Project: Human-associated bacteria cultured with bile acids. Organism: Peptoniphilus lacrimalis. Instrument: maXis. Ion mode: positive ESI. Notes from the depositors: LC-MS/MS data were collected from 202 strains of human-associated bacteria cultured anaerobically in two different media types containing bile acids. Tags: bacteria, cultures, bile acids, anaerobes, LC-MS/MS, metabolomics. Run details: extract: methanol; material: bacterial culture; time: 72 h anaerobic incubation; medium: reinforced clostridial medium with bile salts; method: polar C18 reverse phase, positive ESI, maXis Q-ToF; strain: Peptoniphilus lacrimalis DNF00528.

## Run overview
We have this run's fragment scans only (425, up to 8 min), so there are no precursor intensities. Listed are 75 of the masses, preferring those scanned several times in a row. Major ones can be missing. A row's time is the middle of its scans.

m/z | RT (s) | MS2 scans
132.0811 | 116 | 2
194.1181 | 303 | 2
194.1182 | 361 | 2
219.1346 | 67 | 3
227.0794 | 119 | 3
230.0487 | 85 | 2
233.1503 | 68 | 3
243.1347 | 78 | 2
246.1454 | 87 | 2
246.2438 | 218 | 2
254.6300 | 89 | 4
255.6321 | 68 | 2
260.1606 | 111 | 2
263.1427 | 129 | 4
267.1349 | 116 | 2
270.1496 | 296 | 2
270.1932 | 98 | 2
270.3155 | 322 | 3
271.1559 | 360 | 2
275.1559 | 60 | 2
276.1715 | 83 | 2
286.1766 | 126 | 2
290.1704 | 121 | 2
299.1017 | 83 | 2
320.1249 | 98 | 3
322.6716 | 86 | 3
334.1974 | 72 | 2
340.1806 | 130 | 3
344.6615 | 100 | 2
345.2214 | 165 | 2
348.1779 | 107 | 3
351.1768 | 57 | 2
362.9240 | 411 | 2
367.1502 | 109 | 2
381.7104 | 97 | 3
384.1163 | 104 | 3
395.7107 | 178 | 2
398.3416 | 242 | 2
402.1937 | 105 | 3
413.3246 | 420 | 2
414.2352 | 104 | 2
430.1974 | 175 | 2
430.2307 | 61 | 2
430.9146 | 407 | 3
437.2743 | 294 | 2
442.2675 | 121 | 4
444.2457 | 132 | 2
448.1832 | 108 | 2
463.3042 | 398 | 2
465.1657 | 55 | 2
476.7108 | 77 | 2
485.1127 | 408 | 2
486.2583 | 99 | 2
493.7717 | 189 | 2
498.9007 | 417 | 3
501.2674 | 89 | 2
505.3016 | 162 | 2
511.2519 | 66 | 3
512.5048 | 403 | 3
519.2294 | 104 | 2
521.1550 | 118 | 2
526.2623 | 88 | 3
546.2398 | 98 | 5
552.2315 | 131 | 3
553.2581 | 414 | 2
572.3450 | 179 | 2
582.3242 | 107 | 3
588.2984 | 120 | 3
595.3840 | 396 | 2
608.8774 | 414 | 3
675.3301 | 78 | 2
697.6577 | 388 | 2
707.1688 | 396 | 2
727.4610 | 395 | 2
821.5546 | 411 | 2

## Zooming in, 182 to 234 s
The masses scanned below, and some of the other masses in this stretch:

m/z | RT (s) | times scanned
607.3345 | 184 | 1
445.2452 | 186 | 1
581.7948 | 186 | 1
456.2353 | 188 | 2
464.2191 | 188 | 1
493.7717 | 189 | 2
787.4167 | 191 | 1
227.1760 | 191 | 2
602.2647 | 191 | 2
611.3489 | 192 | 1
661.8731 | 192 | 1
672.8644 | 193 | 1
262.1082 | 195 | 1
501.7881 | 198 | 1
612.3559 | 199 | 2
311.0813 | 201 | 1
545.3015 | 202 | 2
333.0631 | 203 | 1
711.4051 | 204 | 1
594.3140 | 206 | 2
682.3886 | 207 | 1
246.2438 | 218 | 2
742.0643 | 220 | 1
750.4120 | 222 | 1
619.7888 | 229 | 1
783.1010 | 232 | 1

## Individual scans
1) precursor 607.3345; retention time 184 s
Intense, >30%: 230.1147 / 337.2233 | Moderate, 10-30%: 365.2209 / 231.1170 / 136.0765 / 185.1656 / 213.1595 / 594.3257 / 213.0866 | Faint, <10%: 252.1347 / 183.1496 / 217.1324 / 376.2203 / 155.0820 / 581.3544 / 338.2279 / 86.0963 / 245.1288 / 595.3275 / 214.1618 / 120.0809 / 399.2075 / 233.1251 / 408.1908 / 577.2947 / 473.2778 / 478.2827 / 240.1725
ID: By mass alone: 136.0765 C8H10NO+, 86.0963 C5H12N+.

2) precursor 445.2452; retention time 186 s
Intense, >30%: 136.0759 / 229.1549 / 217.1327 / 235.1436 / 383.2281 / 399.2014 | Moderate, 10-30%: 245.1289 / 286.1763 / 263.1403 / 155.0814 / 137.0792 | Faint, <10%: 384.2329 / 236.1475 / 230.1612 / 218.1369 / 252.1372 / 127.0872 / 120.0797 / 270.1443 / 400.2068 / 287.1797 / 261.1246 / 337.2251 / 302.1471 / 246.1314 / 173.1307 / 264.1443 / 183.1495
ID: Mass differences fit C2H6O to 399.2014. By mass alone: 136.0759 C8H10NO+, 127.0872 C6H11N2O+. Commonly read as 136.0759 (tyrosine immonium), though other structures fit. Tentative formulas, best first: C23H33N4O5+, score 0.19.

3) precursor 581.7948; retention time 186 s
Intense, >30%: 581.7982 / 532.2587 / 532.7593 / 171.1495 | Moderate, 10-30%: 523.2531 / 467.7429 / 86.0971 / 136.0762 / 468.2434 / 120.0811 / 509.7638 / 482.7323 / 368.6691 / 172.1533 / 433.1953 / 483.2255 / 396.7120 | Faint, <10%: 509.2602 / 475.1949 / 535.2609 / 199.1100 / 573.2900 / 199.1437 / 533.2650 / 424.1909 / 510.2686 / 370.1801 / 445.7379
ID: By mass alone: 171.1495 C9H19N2O+, 136.0762 C8H10NO+, 120.0811 C8H10N+, 86.0971 C5H12N+. Commonly read as 136.0762 (tyrosine immonium), 120.0811 (phenylalanine immonium), 86.0971 (leucine or isoleucine immonium), though other structures fit.

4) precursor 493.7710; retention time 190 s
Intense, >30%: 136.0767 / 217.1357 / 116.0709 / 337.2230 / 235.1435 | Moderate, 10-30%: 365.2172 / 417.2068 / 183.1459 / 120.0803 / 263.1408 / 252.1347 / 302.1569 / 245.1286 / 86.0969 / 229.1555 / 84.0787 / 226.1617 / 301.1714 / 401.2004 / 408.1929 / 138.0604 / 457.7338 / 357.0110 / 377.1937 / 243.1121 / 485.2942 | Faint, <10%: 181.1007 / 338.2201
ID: By mass alone: 120.0803 C8H10N+, 116.0709 C5H10NO2+, 86.0969 C5H12N+. Commonly read as 120.0803 (phenylalanine immonium), 86.0969 (leucine or isoleucine immonium), though other structures fit.

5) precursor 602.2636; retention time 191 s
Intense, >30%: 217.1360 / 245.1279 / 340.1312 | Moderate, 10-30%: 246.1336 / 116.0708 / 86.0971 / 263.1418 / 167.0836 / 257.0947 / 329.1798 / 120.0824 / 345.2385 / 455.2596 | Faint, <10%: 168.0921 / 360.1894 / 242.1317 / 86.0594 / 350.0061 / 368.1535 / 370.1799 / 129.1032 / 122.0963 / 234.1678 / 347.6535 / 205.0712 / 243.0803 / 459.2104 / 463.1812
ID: Ion C29H40N5O7S+, likely [M+H]+ of C29H39N5O7S; structure open. This scan alone may not settle the call.
Peak formulas, by exact mass:
- 350.0061: C13H8N3O7S+
- 345.2385: C17H33N2O5+
- 340.1312: C15H22N3O4S+
- 245.1279: C14H17N2O2+
- 242.1317: C11H20N3OS+
- 217.1360: C10H21N2OS+
- 129.1032: C6H13N2O+
- 122.0963: C8H12N+
- 116.0708: C5H10NO2+
- 86.0971: C5H12N+
- 86.0594: C4H8NO+
Possible structures for C29H39N5O7S [M+H]+ (probability):
- CSCCC(NC(=O)C1CCC(=O)N1)C(=O)N1CCCC1C(=O)NC(Cc1ccccc1)C(=O)N1CCCC1C(=O)O (in silico), p=0.18
- other, p=0.82

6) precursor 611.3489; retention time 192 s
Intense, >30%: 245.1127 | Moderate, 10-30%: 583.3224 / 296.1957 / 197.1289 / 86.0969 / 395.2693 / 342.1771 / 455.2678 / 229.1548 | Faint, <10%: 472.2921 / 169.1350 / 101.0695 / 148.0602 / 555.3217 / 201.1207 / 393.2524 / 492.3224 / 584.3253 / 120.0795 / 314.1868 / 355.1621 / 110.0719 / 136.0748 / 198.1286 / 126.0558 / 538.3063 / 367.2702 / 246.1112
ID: By mass alone: 126.0558 C6H8NO2+, 86.0969 C5H12N+. Commonly read as 86.0969 (leucine or isoleucine immonium), though other structures fit.

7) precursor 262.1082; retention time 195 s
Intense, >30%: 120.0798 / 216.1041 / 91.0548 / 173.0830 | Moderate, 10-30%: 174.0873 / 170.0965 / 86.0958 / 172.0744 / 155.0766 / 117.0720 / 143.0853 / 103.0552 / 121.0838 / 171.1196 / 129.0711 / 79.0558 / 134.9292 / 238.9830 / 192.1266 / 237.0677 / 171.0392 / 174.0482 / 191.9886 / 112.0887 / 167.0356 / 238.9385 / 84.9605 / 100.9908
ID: Ion formula probably C14H16NO4+.

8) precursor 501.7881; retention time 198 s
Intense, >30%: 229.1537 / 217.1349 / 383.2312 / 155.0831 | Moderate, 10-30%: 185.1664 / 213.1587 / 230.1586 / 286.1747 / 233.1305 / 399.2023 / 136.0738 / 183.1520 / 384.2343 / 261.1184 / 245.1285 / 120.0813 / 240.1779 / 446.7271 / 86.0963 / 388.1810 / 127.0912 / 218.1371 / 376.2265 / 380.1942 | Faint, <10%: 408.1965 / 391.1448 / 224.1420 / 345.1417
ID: By mass alone: 120.0813 C8H10N+, 86.0963 C5H12N+. Commonly read as 120.0813 (phenylalanine immonium), though other structures fit.

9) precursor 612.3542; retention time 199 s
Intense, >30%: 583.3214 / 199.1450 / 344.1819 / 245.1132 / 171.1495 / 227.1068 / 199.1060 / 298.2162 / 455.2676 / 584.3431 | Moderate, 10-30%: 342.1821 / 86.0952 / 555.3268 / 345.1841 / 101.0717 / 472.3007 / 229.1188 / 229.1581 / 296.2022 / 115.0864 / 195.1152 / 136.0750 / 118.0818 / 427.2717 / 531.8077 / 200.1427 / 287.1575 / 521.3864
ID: By mass alone: 171.1495 C9H19N2O+, 115.0864 C5H11N2O+, 101.0717 C4H9N2O+.

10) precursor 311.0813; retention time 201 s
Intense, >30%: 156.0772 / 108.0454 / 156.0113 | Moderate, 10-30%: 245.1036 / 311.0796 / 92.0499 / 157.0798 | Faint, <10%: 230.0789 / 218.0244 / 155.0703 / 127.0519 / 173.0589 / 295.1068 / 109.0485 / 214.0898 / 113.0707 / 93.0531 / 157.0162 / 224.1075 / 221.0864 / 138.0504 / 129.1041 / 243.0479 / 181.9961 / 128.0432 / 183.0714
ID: Likely Sulfadimethoxine, COc1cc(NS(=O)(=O)c2ccc(N)cc2)nc(OC)n1 (C12H14N4O4S, [M+H]+).
Peak formulas, by exact mass:
- 311.0796: C12H15N4O4S+ precursor
- 245.1036: C12H13N4O2+
- 156.0772: C6H10N3O2+ (*Nc1cc(OC)nc(OC)n1)
- 156.0113: C6H6NO2S+ (*S(=O)(=O)c1ccc(N)cc1)
- 155.0703: C8H11O3+
- 92.0499: C6H6N+ (*c1ccc(N)cc1)
Possible structures for C12H14N4O4S [M+H]+ (probability):
- Sulfadimethoxine, COc1cc(NS(=O)(=O)c2ccc(N)cc2)nc(OC)n1, p=0.77
- sulphamoprine, COc1cc(OC)nc(NS(=O)(=O)c2ccc(N)cc2)n1, p=0.09
- Sulfadoxine, COc1ncnc(NS(=O)(=O)c2ccc(N)cc2)c1OC, p=0.05
- other, p=0.09

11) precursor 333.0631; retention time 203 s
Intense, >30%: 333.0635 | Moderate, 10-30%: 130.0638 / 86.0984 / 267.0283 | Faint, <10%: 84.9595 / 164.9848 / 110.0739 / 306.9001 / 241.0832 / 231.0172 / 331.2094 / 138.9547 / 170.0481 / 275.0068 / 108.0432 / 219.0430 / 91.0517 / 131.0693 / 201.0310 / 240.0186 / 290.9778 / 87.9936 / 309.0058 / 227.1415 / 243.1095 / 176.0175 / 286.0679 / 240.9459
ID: Elutes with scan 10, and together they fit one molecule, C12H14N4O4S, as [M+H]+ there and [M+Na]+ here. That would make the ion C12H14N4NaO4S+.

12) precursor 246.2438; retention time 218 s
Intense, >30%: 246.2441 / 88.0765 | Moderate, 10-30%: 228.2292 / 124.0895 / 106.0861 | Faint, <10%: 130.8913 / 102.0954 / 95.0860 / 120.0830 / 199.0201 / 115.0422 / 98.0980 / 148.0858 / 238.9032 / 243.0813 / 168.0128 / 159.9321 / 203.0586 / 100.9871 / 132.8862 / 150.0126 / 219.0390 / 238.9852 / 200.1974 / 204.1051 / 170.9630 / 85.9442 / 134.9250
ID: Ion formula probably C14H32NO2+.

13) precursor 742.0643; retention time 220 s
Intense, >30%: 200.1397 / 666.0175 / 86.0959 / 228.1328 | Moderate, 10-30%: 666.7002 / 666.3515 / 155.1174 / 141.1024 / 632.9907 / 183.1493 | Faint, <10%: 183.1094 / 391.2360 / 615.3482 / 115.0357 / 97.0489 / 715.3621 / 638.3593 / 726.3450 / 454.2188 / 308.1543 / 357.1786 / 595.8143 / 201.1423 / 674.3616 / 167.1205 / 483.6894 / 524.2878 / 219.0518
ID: By mass alone: 141.1024 C7H13N2O+, 86.0959 C5H12N+. Commonly read as 86.0959 (leucine or isoleucine immonium), though other structures fit.

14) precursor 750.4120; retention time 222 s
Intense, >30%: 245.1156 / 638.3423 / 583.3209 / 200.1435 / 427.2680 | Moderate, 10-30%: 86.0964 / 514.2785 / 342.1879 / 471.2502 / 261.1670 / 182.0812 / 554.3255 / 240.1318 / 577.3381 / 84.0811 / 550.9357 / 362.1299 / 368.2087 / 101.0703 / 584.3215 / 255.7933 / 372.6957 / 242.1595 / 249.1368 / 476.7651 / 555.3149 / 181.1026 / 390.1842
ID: By mass alone: 101.0703 C4H9N2O+, 86.0964 C5H12N+, 84.0811 C5H10N+. Commonly read as 86.0964 (leucine or isoleucine immonium), 84.0811 (lysine or pipecolate immonium), though other structures fit.

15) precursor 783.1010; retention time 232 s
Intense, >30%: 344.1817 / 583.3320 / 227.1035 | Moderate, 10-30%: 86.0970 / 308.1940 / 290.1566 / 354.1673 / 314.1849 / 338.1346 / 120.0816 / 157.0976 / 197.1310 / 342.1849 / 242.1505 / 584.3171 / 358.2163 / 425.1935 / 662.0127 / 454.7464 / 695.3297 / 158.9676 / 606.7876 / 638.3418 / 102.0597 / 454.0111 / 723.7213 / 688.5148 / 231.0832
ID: By mass alone: 120.0816 C8H10N+, 86.0970 C5H12N+. Commonly read as 120.0816 (phenylalanine immonium), 86.0970 (leucine or isoleucine immonium), though other structures fit.

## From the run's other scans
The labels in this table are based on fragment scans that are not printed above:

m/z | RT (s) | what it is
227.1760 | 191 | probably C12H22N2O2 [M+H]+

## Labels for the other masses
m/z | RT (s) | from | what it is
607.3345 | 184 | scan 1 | unlabelled
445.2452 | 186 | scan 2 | unlabelled
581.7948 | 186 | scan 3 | unlabelled
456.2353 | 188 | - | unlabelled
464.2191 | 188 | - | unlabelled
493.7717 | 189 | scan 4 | unlabelled
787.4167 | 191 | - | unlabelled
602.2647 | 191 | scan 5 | probably C29H39N5O7S [M+H]+
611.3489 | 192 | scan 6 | unlabelled
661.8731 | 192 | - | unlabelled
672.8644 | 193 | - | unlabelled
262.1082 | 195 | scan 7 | tentatively C14H16NO4+
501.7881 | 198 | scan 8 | unlabelled
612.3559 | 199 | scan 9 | unlabelled
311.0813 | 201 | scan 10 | likely Sulfadimethoxine, C12H14N4O4S [M+H]+, often an added standard
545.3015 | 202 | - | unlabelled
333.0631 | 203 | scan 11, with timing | probably [M+Na]+ of the molecule that gives 311.0813 (likely Sulfadimethoxine), often an added standard
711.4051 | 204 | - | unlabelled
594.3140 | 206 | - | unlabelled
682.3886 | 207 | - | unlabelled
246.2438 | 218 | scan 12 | tentatively C14H32NO2+
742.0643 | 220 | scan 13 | unlabelled
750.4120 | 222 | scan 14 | unlabelled
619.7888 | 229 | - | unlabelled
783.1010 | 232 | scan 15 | unlabelled

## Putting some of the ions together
- At 201 s, 2 masses probably come from one molecule, likely Sulfadimethoxine (C12H14N4O4S), often an added standard: 311.0813 [M+H]+ and 333.0631 [M+Na]+.